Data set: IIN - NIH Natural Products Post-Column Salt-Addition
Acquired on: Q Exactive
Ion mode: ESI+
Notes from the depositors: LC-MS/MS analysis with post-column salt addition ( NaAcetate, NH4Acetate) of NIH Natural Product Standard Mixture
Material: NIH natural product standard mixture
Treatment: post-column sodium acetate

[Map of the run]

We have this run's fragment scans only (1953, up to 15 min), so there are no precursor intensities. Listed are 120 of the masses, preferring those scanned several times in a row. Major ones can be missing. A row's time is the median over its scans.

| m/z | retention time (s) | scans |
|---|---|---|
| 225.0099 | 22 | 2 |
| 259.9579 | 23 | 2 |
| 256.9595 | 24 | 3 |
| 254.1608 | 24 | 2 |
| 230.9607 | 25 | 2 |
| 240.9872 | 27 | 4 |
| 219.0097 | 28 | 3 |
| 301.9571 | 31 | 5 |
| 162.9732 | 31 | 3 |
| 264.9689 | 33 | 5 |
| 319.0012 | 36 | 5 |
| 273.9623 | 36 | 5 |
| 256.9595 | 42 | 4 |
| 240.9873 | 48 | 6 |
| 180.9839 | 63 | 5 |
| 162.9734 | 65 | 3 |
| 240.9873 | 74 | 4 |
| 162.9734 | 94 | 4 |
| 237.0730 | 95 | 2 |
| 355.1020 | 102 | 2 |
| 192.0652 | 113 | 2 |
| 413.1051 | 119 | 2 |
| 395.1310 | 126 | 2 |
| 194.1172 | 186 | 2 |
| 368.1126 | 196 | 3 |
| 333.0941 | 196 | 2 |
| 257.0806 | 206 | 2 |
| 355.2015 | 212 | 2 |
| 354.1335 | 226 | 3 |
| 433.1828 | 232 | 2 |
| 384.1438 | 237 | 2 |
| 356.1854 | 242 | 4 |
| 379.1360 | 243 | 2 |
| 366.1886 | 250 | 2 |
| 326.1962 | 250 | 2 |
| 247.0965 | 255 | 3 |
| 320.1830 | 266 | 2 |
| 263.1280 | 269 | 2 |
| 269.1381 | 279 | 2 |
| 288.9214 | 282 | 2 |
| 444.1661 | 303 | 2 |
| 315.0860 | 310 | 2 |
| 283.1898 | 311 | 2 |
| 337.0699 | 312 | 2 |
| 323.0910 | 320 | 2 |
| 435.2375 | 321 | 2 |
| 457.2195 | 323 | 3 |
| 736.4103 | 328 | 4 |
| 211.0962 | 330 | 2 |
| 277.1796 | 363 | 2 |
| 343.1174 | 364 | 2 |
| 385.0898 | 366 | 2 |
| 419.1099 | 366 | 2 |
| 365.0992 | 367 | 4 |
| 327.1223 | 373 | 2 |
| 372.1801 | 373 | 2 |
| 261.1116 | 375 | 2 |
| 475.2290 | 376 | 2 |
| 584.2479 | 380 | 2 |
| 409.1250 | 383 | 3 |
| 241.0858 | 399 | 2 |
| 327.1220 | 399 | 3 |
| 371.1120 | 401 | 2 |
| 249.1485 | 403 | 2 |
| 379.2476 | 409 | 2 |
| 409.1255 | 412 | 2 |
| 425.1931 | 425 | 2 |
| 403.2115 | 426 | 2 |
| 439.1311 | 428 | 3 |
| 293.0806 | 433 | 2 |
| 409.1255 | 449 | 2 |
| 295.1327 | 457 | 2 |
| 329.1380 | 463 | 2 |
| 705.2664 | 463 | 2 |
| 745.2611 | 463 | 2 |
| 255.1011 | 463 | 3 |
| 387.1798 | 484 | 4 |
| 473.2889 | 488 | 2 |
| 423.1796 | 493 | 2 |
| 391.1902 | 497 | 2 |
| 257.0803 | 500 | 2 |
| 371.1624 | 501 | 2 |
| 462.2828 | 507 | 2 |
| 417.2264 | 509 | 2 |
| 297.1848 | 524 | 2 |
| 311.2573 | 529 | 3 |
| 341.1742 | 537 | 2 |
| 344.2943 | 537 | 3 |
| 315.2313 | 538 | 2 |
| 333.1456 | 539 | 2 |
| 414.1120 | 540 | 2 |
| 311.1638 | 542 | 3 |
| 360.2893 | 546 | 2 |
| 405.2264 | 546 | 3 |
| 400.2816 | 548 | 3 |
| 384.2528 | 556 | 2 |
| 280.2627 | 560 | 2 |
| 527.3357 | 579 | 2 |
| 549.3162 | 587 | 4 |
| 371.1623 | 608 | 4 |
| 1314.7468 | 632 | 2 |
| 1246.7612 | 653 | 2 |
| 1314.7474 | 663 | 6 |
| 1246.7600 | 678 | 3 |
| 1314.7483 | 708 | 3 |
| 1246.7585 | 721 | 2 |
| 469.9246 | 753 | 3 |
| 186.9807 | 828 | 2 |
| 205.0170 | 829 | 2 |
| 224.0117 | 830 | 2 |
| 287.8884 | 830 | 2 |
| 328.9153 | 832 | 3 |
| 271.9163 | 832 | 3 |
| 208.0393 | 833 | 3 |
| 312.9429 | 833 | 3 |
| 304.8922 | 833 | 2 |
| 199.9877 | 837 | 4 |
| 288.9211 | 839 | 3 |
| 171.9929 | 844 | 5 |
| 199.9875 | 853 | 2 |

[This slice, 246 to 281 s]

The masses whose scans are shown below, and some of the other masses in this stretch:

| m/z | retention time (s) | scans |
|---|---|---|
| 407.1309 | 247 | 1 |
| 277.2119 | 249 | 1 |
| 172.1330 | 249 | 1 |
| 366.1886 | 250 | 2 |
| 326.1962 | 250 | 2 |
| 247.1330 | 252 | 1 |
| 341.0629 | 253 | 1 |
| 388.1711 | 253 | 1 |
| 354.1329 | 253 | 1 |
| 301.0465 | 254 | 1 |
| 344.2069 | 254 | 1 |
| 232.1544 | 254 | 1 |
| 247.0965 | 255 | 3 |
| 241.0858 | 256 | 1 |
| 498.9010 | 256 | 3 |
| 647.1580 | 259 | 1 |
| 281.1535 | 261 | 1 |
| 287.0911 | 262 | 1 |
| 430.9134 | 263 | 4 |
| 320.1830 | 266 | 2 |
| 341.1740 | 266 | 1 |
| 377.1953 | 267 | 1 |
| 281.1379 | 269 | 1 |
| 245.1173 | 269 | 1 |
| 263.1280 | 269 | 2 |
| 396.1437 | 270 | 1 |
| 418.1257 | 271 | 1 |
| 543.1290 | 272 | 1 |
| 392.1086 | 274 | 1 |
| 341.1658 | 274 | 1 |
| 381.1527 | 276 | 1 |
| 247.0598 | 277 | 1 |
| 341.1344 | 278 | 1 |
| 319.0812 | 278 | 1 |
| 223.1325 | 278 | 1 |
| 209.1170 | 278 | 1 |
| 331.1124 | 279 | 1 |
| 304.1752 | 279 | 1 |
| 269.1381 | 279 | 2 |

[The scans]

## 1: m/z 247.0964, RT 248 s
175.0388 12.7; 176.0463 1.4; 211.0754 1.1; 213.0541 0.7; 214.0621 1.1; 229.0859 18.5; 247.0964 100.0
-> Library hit: Marmesin; C14H14O4; [M+H]+; CC(C)(O)C1Cc2cc3ccc(=O)oc3cc2O1.
Peaks:
- 247.0964 precursor
- 229.0859 C14H13O3+ (loss of H2O)
- 211.0754 C14H11O2+ (loss of 2 H2O)
- 175.0388 C10H7O3+ (loss of C4H8O)

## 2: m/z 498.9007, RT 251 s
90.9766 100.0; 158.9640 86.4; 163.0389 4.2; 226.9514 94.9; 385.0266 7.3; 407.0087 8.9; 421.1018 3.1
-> Reads as salt cluster ion. Confidence 0.96.

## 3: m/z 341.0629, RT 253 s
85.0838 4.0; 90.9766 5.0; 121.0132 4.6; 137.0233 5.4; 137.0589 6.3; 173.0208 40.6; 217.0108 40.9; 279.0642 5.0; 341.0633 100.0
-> [M+Na]+ of C16H14O7; a weak lead is SEK-4b, Cc1cc(O)cc2c1C(=O)CC(O)(Cc1cc(O)cc(=O)o1)O2 or something close to it. Confidence 0.60.
Candidates for C16H14O7 [M+Na]+, with the chance of each:
- SEK-4b, Cc1cc(O)cc2c1C(=O)CC(O)(Cc1cc(O)cc(=O)o1)O2: 0.40
- Demethylsulochrin, COc1cc(O)cc(C(=O)O)c1C(=O)c1c(O)cc(C)cc1O: 0.06
- Lecanoric Acid, Cc1cc(OC(=O)c2c(C)cc(O)cc2O)cc(O)c1C(=O)O: 0.03
- none of these: 0.51
Peaks:
- 341.0633 precursor
- 217.0108 C9H6NaO5+
- 173.0208 C8H6NaO3+
- 137.0589 C8H9O2+
- 137.0233 C7H5O3+
- 121.0132 C3H5O5+

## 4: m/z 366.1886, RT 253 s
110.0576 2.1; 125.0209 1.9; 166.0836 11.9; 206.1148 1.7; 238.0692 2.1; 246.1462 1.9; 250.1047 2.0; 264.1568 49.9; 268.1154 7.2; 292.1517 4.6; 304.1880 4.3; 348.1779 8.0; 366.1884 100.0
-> Level 2: 3-hydroxy-6-[[(E)-3-hydroxy-2,4-dimethylhept-4-enoyl]amino]-2,4-dimethyl-5-oxohexanoic acid | C17H29NO6 | [M+Na]+ | CCC=C(C)C(O)C(C)C(=O)NCC(=O)C(C)C(O)C(C)C(=O)O.
Peaks:
- 366.1884 precursor
- 348.1779 C17H27NNaO5+ (loss of H2O)
- 292.1517 C14H23NNaO4+ (loss of C3H6O2)
- 268.1154 C11H19NNaO5+ (loss of C6H10O)
- 264.1568 C13H23NNaO3+
- 250.1047 C11H17NNaO4+
- 246.1462 C13H21NNaO2+
- 238.0692 C9H13NNaO5+
- 206.1148 C10H17NNaO2+
- 166.0836 C7H13NNaO2+
- 125.0209 C4H6NaO3+
- 110.0576 C4H9NNaO+

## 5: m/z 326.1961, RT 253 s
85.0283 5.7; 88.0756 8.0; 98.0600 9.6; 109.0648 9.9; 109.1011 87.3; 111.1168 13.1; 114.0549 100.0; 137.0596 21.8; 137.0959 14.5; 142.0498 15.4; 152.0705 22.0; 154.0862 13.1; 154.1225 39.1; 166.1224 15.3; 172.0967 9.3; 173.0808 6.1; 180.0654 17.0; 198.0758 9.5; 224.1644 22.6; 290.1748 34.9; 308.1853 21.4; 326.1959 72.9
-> The ion is C17H28NO5+. Confidence 1.00.
Peaks:
- 326.1959 precursor
- 308.1853 C17H26NO4+ (loss of H2O)
- 290.1748 C17H24NO3+ (loss of 2 H2O)
- 224.1644 C13H22NO2+
- 198.0758 C9H12NO4+
- 180.0654 C9H10NO3+
- 173.0808 C8H13O4+
- 172.0967 C8H14NO3+
- 166.1224 C10H16NO+
- 154.1225 C9H16NO+
- 154.0862 C8H12NO2+
- 152.0705 C8H10NO2+
- 142.0498 C6H8NO3+
- 137.0959 C9H13O+
- 137.0596 C8H9O2+
- 114.0549 C5H8NO2+
- 111.1168 C8H15+
- 109.1011 C8H13+
- 109.0648 C7H9O+
- 98.0600 C5H8NO+
- 88.0756 C4H10NO+
- 85.0283 C4H5O2+

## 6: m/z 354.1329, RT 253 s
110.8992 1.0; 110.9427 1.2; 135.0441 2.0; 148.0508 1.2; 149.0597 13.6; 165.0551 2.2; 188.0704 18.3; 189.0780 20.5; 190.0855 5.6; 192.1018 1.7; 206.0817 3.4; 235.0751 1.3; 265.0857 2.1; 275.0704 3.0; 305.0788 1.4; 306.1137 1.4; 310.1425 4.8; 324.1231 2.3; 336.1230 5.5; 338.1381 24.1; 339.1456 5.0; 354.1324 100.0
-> The ion is C20H20NO5+. Confidence 1.00. Likely class: Amaryllidaceae alkaloids.
Peaks:
- 354.1324 precursor
- 336.1230 C20H18NO4+ (loss of H2O)
- 324.1231 C19H18NO4+ (loss of CH2O)
- 310.1425 C19H20NO3+ (loss of CO2)
- 275.0704 C18H11O3+
- 265.0857 C17H13O3+ (loss of C3H7NO2)
- 235.0751 C16H11O2+
- 206.0817 C11H12NO3+
- 192.1018 C11H14NO2+
- 190.0855 C11H12NO2+
- 189.0780 C11H11NO2+•
- 188.0704 C11H10NO2+
- 165.0551 C9H9O3+
- 149.0597 C9H9O2+
- 135.0441 C8H7O2+

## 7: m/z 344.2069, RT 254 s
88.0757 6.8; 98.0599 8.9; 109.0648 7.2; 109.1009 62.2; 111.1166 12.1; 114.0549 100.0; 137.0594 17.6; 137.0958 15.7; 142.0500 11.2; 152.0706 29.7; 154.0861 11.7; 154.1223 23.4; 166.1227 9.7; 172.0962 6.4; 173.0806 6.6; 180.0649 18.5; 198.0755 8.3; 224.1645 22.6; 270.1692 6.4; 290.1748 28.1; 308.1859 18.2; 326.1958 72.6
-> Elutes with scan 4, and the two masses fit one molecule, C17H29NO6, as [M+Na]+ there and [M+H]+ here. Level 3: C17H29NO6 | [M+H]+ | 3-hydroxy-6-[[(E)-3-hydroxy-2,4-dimethylhept-4-enoyl]amino]-2,4-dimethyl-5-oxohexanoic acid or isomer | CCC=C(C)C(O)C(C)C(=O)NCC(=O)C(C)C(O)C(C)C(=O)O.
Peaks:
- 326.1958 C17H28NO5+ (loss of H2O)
- 308.1859 C17H26NO4+ (loss of 2 H2O)
- 290.1748 C17H24NO3+ (loss of 3 H2O)
- 270.1692 C14H24NO4+ (loss of C3H6O2)
- 224.1645 C13H22NO2+
- 198.0755 C9H12NO4+
- 180.0649 C9H10NO3+
- 173.0806 C8H13O4+
- 172.0962 C8H14NO3+
- 166.1227 C10H16NO+
- 154.1223 C9H16NO+
- 154.0861 C8H12NO2+
- 152.0706 C8H10NO2+
- 142.0500 C6H8NO3+
- 137.0958 C9H13O+
- 137.0594 C8H9O2+
- 114.0549 C5H8NO2+
- 111.1166 C8H15+
- 109.1009 C8H13+
- 109.0648 C7H9O+
- 98.0599 C5H8NO+
- 88.0757 C4H10NO+

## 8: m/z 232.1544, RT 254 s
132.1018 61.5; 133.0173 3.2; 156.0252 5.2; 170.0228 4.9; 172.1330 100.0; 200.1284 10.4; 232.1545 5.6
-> The ion is C11H22NO4+. Confidence 1.00.
Peaks:
- 232.1545 precursor
- 200.1284 C10H18NO3+ (loss of CH4O)
- 172.1330 C9H18NO2+ (loss of C2H4O2)
- 132.1018 C6H14NO2+

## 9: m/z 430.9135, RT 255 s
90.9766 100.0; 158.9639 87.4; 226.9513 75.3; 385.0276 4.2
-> Reads as salt cluster ion. Confidence 0.84.

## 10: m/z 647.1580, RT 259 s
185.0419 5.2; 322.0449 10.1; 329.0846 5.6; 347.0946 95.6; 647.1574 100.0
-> [M+Na]+ of C28H32O16; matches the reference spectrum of COc1cc(O)c2c(=O)c(OC3OC(CO)C(O)C(O)C3OC3OC(CO)C(O)C(O)C3O)c(-c3ccc(O)cc3)oc2c1. A positional isomer or stereoisomer could give the same spectrum.
Peaks:
- 647.1574 precursor
- 347.0946 C12H20NaO10+
- 329.0846 C12H18NaO9+
- 322.0449 C16H11NaO6+•
- 185.0419 C6H10NaO5+

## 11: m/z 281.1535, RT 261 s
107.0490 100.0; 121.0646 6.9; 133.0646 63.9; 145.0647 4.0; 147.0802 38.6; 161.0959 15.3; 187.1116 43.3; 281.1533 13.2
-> The ion is C19H21O2+. Confidence 0.98.
Peaks:
- 281.1533 precursor
- 187.1116 C13H15O+ (loss of C6H6O)
- 161.0959 C11H13O+
- 147.0802 C10H11O+
- 145.0647 C10H9O+
- 133.0646 C9H9O+
- 121.0646 C8H9O+
- 107.0490 C7H7O+

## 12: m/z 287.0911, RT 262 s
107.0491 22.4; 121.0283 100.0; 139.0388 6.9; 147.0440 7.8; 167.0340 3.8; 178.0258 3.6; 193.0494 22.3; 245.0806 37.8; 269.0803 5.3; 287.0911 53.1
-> C16H14O5, seen as [M+H]+. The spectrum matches licochalcone B, COc1c(C=CC(=O)c2ccc(O)cc2)ccc(O)c1O (MSI level 2).
Peaks:
- 287.0911 precursor
- 269.0803 C16H13O4+ (loss of H2O)
- 245.0806 C14H13O4+ (loss of C2H2O)
- 193.0494 C10H9O4+ (piece *C(=O)C=Cc1ccc(O)c(O)c1OC)
- 167.0340 C8H7O4+
- 147.0440 C9H7O2+ coumaroyl acylium
- 139.0388 C7H7O3+ (piece *c1ccc(O)c(O)c1OC)
- 121.0283 C7H5O2+ (piece *C(=O)c1ccc(O)cc1)
- 107.0491 C7H7O+

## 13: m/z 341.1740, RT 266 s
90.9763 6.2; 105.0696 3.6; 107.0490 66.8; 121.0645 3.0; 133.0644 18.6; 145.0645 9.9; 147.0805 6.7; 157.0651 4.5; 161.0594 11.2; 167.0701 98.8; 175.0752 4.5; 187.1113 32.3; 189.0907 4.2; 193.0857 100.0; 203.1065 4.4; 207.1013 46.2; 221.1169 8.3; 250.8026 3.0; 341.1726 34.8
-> The ion is C21H25O4+. Confidence 0.99.
Peaks:
- 341.1726 precursor
- 221.1169 C13H17O3+
- 207.1013 C12H15O3+
- 203.1065 C13H15O2+
- 193.0857 C11H13O3+
- 189.0907 C12H13O2+
- 187.1113 C13H15O+
- 175.0752 C11H11O2+
- 167.0701 C9H11O3+
- 161.0594 C10H9O2+
- 157.0651 C11H9O+
- 147.0805 C10H11O+
- 145.0645 C10H9O+
- 133.0644 C9H9O+
- 107.0490 C7H7O+

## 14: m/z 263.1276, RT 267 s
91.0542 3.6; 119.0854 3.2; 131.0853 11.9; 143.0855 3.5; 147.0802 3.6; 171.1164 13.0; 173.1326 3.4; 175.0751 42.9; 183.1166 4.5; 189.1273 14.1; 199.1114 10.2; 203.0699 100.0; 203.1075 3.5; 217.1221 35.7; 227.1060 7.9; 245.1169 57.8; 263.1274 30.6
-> The ion is C15H19O4+. Confidence 1.00.
Peaks:
- 263.1274 precursor
- 245.1169 C15H17O3+ (loss of H2O)
- 227.1060 C15H15O2+ (loss of 2 H2O)
- 217.1221 C14H17O2+ (loss of CH2O2)
- 203.0699 C12H11O3+ (loss of C3H8O)
- 199.1114 C14H15O+ (loss of CH2O2 + H2O)
- 189.1273 C13H17O+ (loss of C2H2O3)
- 183.1166 C14H15+ (loss of CH4O4)
- 175.0751 C11H11O2+ (loss of C4H8O2)
- 171.1164 C13H15+ (loss of C2H4O4)
- 131.0853 C10H11+

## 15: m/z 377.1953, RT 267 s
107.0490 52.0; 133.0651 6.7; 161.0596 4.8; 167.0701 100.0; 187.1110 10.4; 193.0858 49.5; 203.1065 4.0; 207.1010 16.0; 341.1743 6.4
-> [M+H]+ of C21H28O6, probably Diarylcomosol III, COc1cc(CCC(O)CC(O)CCc2ccc(O)cc2)cc(OC)c1O. Confidence 0.77.
Candidates for C21H28O6 [M+H]+, with the chance of each:
- Diarylcomosol III, COc1cc(CCC(O)CC(O)CCc2ccc(O)cc2)cc(OC)c1O: 0.77
- none of these: 0.23
Peaks:
- 341.1743 C21H25O4+ (loss of 2 H2O)
- 207.1010 C12H15O3+
- 203.1065 C13H15O2+
- 193.0858 C11H13O3+
- 187.1110 C13H15O+
- 167.0701 C9H11O3+ (piece *Cc1cc(OC)c(O)c(OC)c1)
- 161.0596 C10H9O2+
- 133.0651 C9H9O+
- 107.0490 C7H7O+ hydroxybenzyl

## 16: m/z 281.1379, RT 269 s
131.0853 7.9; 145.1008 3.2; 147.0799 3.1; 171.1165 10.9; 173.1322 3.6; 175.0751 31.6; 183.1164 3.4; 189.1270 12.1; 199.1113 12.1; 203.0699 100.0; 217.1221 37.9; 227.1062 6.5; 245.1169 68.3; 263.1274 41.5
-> C15H21O5+; most likely C15H20O5 as [M+H]+. No structure assigned. Confidence 0.99.
Candidates for C15H20O5 [M+H]+, with the chance of each:
- Koningic acid, CC(C)C1CCC2(CO2)C2C(=O)OCC(C(=O)O)=CC12: 0.45
- CC(C)C1CCC2=C(C(=O)OC2)C1C=C(CO)C(=O)O: 0.35
- none of these: 0.20
Peaks:
- 263.1274 C15H19O4+ (loss of H2O)
- 245.1169 C15H17O3+ (loss of 2 H2O)
- 227.1062 C15H15O2+ (loss of 3 H2O)
- 217.1221 C14H17O2+ (loss of CH2O2 + H2O)
- 203.0699 C12H11O3+
- 199.1113 C14H15O+
- 189.1270 C13H17O+ (loss of C2H4O4)
- 175.0751 C11H11O2+
- 171.1165 C13H15+
- 131.0853 C10H11+

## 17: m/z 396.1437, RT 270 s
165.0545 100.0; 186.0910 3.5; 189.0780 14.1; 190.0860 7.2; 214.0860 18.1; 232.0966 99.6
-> The ion is C22H22NO6+. Confidence 0.98.
Peaks:
- 232.0966 C13H14NO3+
- 214.0860 C13H12NO2+
- 190.0860 C11H12NO2+
- 189.0780 C11H11NO2+•
- 165.0545 C9H9O3+

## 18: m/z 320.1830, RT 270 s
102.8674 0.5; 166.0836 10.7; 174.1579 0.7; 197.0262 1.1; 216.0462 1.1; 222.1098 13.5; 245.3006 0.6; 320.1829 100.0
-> The ion is C16H27NNaO4+. Confidence 0.99.
Peaks:
- 320.1829 precursor
- 222.1098 C10H17NNaO3+ (loss of C6H10O)
- 166.0836 C7H13NNaO2+

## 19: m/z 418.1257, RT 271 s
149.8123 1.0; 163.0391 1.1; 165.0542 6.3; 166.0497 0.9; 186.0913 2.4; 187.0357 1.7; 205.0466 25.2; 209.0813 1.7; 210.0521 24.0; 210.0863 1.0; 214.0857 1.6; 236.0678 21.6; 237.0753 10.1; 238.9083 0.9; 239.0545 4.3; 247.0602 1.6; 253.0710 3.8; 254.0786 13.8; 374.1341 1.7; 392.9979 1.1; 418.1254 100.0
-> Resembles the [M+Na]+ spectrum of [7-methyl-6,8-dioxo-3-[(E)-prop-1-enyl]isochromen-7-yl] 4-hydroxy-2-methoxy-6-methylbenzoate (CC=CC1=CC2=CC(=O)C(C)(OC(=O)c3c(C)cc(O)cc3OC)C(=O)C2=CO1, m/z 419.1101); the precursor differs by +HN -O. That gives C22H21NO6 ([M+Na]+). Treat the relationship as a lead only.
Peaks:
- 418.1254 precursor
- 254.0786 C13H13NNaO3+
- 253.0710 C12H13O6+
- 239.0545 C11H11O6+
- 237.0753 C12H13O5+
- 236.0678 C13H11NNaO2+
- 214.0857 C13H12NO2+
- 210.0521 C11H9NNaO2+
- 205.0466 C9H10NaO4+
- 187.0357 C9H8NaO3+
- 186.0913 C12H12NO+
- 165.0542 C9H9O3+

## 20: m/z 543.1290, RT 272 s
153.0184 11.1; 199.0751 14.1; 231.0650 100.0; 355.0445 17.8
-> [M+H]+ of C30H22O10; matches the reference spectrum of O=C1Oc2cc(O)cc(O)c2C(c2ccc(O)cc2)C1C1C(=O)Oc2cc(O)cc(O)c2C1c1ccc(O)cc1.
Peaks:
- 355.0445 C18H11O8+
- 231.0650 C13H11O4+
- 199.0751 C13H11O2+
- 153.0184 C7H5O4+

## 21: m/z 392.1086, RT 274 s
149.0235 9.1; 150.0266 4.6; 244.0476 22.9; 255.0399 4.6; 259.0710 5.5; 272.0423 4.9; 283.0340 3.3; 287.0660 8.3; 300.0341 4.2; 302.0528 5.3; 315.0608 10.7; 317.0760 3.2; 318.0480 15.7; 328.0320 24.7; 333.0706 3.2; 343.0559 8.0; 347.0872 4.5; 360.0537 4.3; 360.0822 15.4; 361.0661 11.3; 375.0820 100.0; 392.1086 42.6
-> Level 4: C17H18N3O8+.
Peaks:
- 392.1086 precursor
- 375.0820 C17H15N2O8+ (loss of NH3)
- 361.0661 C16H13N2O8+ (loss of CH5N)
- 360.0822 C16H14N3O7+ (loss of CH4O)
- 347.0872 C16H15N2O7+ (loss of CH3NO)
- 343.0559 C16H11N2O7+
- 328.0320 C15H8N2O7+•
- 318.0480 C14H10N2O7+•
- 315.0608 C15H11N2O6+ (loss of C2H7NO2)
- 287.0660 C14H11N2O5+
- 259.0710 C13H11N2O4+
- 255.0399 C13H7N2O4+
- 244.0476 C12H8N2O4+•
- 149.0235 C8H5O3+

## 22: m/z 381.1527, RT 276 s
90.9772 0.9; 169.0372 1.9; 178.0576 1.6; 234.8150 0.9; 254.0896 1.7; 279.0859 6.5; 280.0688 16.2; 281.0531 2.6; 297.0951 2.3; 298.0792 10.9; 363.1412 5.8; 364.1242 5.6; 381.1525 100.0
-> Tentatively aurantiomide B, CC(C)CC1(O)N=C(O)C(CCC(N)=O)n2c1nc1ccccc1c2=O (C18H22N4O4, [M+Na]+). Confidence 0.68.
Candidates for C18H22N4O4 [M+Na]+, with the chance of each:
- aurantiomide B, CC(C)CC1(O)N=C(O)C(CCC(N)=O)n2c1nc1ccccc1c2=O: 0.68
- none of these: 0.32
Peaks:
- 381.1525 precursor
- 363.1412 C18H20N4NaO3+ (loss of H2O)
- 298.0792 C13H13N3NaO4+ (loss of C5H9N)
- 297.0951 C13H14N4NaO3+ (loss of C5H8O)
- 281.0531 C13H10N2NaO4+
- 280.0688 C13H11N3NaO3+
- 279.0859 C15H14NNaO3+•
- 254.0896 C12H13N3NaO2+
- 178.0576 C6H9N3NaO2+
- 169.0372 C8H6N2NaO+

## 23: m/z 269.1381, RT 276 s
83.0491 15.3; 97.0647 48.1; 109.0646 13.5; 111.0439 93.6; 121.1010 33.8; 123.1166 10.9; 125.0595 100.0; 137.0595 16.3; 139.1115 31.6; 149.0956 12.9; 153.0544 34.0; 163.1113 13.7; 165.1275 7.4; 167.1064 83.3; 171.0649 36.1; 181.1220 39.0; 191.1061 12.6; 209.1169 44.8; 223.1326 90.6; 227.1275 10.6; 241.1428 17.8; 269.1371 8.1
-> The ion is C14H21O5+. Confidence 1.00.
Peaks:
- 269.1371 precursor
- 241.1428 C13H21O4+ (loss of CO)
- 227.1275 C12H19O4+ (loss of C2H2O)
- 223.1326 C13H19O3+ (loss of CH2O2)
- 209.1169 C12H17O3+ (loss of C2H4O2)
- 191.1061 C12H15O2+ (loss of C2H6O3)
- 181.1220 C11H17O2+ (loss of C3H4O3)
- 171.0649 C8H11O4+ (loss of C6H10O)
- 167.1064 C10H15O2+
- 165.1275 C11H17O+
- 163.1113 C11H15O+
- 153.0544 C8H9O3+
- 149.0956 C10H13O+
- 139.1115 C9H15O+
- 137.0595 C8H9O2+
- 125.0595 C7H9O2+
- 123.1166 C9H15+
- 121.1010 C9H13+
- 111.0439 C6H7O2+
- 109.0646 C7H9O+
- 97.0647 C6H9O+
- 83.0491 C5H7O+

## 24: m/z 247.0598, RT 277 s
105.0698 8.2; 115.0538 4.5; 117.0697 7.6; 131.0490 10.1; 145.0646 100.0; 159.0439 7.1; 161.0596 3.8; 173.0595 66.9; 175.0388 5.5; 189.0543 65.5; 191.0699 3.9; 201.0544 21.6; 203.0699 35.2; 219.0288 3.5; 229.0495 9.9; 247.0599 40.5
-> The ion is C13H11O5+. Confidence 0.99.
Peaks:
- 247.0599 precursor
- 229.0495 C13H9O4+ (loss of H2O)
- 203.0699 C12H11O3+ (loss of CO2)
- 201.0544 C12H9O3+ (loss of CH2O2)
- 189.0543 C11H9O3+ (loss of C2H2O2)
- 175.0388 C10H7O3+ (loss of C3H4O2)
- 173.0595 C11H9O2+ (loss of C2H2O3)
- 159.0439 C10H7O2+ (loss of C3H4O3)
- 145.0646 C10H9O+
- 131.0490 C9H7O+
- 117.0697 C9H9+
- 115.0538 C9H7+

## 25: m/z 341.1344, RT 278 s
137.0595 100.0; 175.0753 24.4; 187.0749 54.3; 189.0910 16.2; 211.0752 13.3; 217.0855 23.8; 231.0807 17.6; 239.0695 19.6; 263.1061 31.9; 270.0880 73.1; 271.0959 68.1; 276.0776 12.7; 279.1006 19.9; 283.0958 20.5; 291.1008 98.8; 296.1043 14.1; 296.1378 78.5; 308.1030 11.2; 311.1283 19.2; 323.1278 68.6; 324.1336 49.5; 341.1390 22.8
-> Unassigned.

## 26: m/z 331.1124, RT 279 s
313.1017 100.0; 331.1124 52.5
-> Neutral losses: H2O to 313.1017.

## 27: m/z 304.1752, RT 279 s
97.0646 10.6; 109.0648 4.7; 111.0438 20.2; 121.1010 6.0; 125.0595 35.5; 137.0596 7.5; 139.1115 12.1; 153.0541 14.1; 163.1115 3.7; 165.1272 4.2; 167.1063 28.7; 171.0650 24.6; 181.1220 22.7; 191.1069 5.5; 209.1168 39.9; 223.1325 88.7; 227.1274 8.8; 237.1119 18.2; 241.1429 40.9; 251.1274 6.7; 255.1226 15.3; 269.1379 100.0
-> [M+NH4]+ of methyl 2-ethyl-4-[(3R,4R,5S)-5-hydroxy-4,5-dimethyl-2-oxooxolan-3-yl]-2-methyl-3-oxobutanoate (C14H22O6); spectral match. O=C(OC)C(C)(CC)C(=O)CC1C(=O)OC(C)(O)C1C.
Peaks:
- 269.1379 C14H21O5+ (loss of H2O + NH3)
- 255.1226 C13H19O5+
- 251.1274 C14H19O4+ (loss of 2 H2O + NH3)
- 241.1429 C13H21O4+ (loss of CH5NO2)
- 237.1119 C13H17O4+
- 227.1274 C12H19O4+ (piece *C(C)(CC)C(=O)CC1C(=O)OC(C)(O)C1C)
- 223.1325 C13H19O3+
- 209.1168 C12H17O3+
- 191.1069 C12H15O2+
- 181.1220 C11H17O2+
- 171.0650 C8H11O4+ (piece *C(=O)CC1C(=O)OC(C)(O)C1C)
- 167.1063 C10H15O2+
- 165.1272 C11H17O+
- 153.0541 C8H9O3+
- 139.1115 C9H15O+
- 137.0596 C8H9O2+
- 125.0595 C7H9O2+
- 121.1010 C9H13+
- 111.0438 C6H7O2+
- 109.0648 C7H9O+

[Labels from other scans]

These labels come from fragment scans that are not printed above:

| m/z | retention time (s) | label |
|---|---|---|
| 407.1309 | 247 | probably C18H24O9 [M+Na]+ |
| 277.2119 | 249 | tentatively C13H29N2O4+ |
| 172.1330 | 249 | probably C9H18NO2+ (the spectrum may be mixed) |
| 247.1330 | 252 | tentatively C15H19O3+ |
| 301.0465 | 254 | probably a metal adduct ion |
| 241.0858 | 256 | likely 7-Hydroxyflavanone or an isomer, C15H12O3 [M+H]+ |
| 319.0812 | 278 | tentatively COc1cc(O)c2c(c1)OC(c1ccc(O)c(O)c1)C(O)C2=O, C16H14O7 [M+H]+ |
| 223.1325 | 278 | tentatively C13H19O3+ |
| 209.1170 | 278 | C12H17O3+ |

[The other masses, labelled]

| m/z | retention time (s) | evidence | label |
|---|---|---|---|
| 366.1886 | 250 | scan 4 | putatively 3-hydroxy-6-[[(E)-3-hydroxy-2,4-dimethylhept-4-enoyl]amino]-2,4-dimethyl-5-oxohexanoic acid, C17H29NO6 [M+Na]+ |
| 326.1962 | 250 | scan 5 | C17H28NO5+ |
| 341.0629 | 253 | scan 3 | tentatively SEK-4b or an isomer, C16H14O7 [M+Na]+ |
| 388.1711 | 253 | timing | probably [M+2Na-H]+ of the molecule that gives 366.1886 (C17H29NO6) |
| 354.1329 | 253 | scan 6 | C20H20NO5+ |
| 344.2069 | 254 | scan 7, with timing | probably [M+H]+ of the molecule that gives 366.1886 (C17H29NO6) |
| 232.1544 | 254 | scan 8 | C11H22NO4+ |
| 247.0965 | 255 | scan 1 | putatively Marmesin, C14H14O4 [M+H]+ |
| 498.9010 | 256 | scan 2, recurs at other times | probably a salt cluster ion (perhaps background, or a peak's tail) |
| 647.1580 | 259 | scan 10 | putatively COc1cc(O)c2c(=O)c(OC3OC(CO)C(O)C(O)C3OC3OC(CO)C(O)C(O)C3O)c(-c3ccc(O)cc3)oc2c1 or an isomer, C28H32O16 [M+Na]+ |
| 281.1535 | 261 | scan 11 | C19H21O2+ |
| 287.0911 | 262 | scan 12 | putatively licochalcone B, C16H14O5 [M+H]+ |
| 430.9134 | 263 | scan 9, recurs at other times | probably a salt cluster ion (perhaps background, or a peak's tail) |
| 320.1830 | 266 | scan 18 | C16H27NNaO4+ |
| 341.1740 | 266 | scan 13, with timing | probably [M+H-2H2O]+ of the molecule that gives 377.1953 (likely Diarylcomosol III) |
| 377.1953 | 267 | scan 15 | likely Diarylcomosol III, C21H28O6 [M+H]+ |
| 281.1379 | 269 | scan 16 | probably C15H20O5 [M+H]+ |
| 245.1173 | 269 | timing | probably [M+H-2H2O]+ of the molecule that gives 281.1379 (C15H20O5) |
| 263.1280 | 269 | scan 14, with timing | probably [M+H-H2O]+ of the molecule that gives 281.1379 (C15H20O5) |
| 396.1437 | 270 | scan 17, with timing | probably [M+H]+ of the molecule that gives 418.1257 (C22H21NO6) |
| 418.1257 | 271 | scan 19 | probably C22H21NO6 [M+Na]+ |
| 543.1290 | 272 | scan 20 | putatively O=C1Oc2cc(O)cc(O)c2C(c2ccc(O)cc2)C1C1C(=O)Oc2cc(O)cc(O)c2C1c1ccc(O)cc1, C30H22O10 [M+H]+ |
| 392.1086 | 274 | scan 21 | C17H18N3O8+ |
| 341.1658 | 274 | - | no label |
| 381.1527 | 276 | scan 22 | tentatively aurantiomide B, C18H22N4O4 [M+Na]+ |
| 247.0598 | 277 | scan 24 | C13H11O5+ |
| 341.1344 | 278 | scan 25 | no label |
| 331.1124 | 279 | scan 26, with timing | probably [M+2Na-H]+ of the molecule that gives 304.1752 (C14H22O6) |
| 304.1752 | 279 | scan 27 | putatively methyl 2-ethyl-4-[(3R,4R,5S)-5-hydroxy-4,5-dimethyl-2-oxooxolan-3-yl]-2-methyl-3-oxobutanoate, C14H22O6 [M+NH4]+ |
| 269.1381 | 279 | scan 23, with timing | probably [M+H-H2O]+ of the molecule that gives 304.1752 (C14H22O6) |

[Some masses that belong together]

- At 250 s, 3 masses probably come from one molecule, putatively 3-hydroxy-6-[[(E)-3-hydroxy-2,4-dimethylhept-4-enoyl]amino]-2,4-dimethyl-5-oxohexanoic acid (C17H29NO6): 366.1886 [M+Na]+, 344.2069 [M+H]+ and 388.1711 [M+2Na-H]+.
- At 267 s, 2 masses probably come from one molecule, likely Diarylcomosol III (C21H28O6): 377.1953 [M+H]+ and 341.1740 [M+H-2H2O]+.
- At 269 s, 3 masses probably come from one molecule, C15H20O5: 281.1379 [M+H]+, 263.1280 [M+H-H2O]+ and 245.1173 [M+H-2H2O]+.
- At 271 s, 2 masses probably come from one molecule, C22H21NO6: 418.1257 [M+Na]+ and 396.1437 [M+H]+.
- At 279 s, 3 masses probably come from one molecule, putatively methyl 2-ethyl-4-[(3R,4R,5S)-5-hydroxy-4,5-dimethyl-2-oxooxolan-3-yl]-2-methyl-3-oxobutanoate (C14H22O6): 304.1752 [M+NH4]+, 269.1381 [M+H-H2O]+ and 331.1124 [M+2Na-H]+.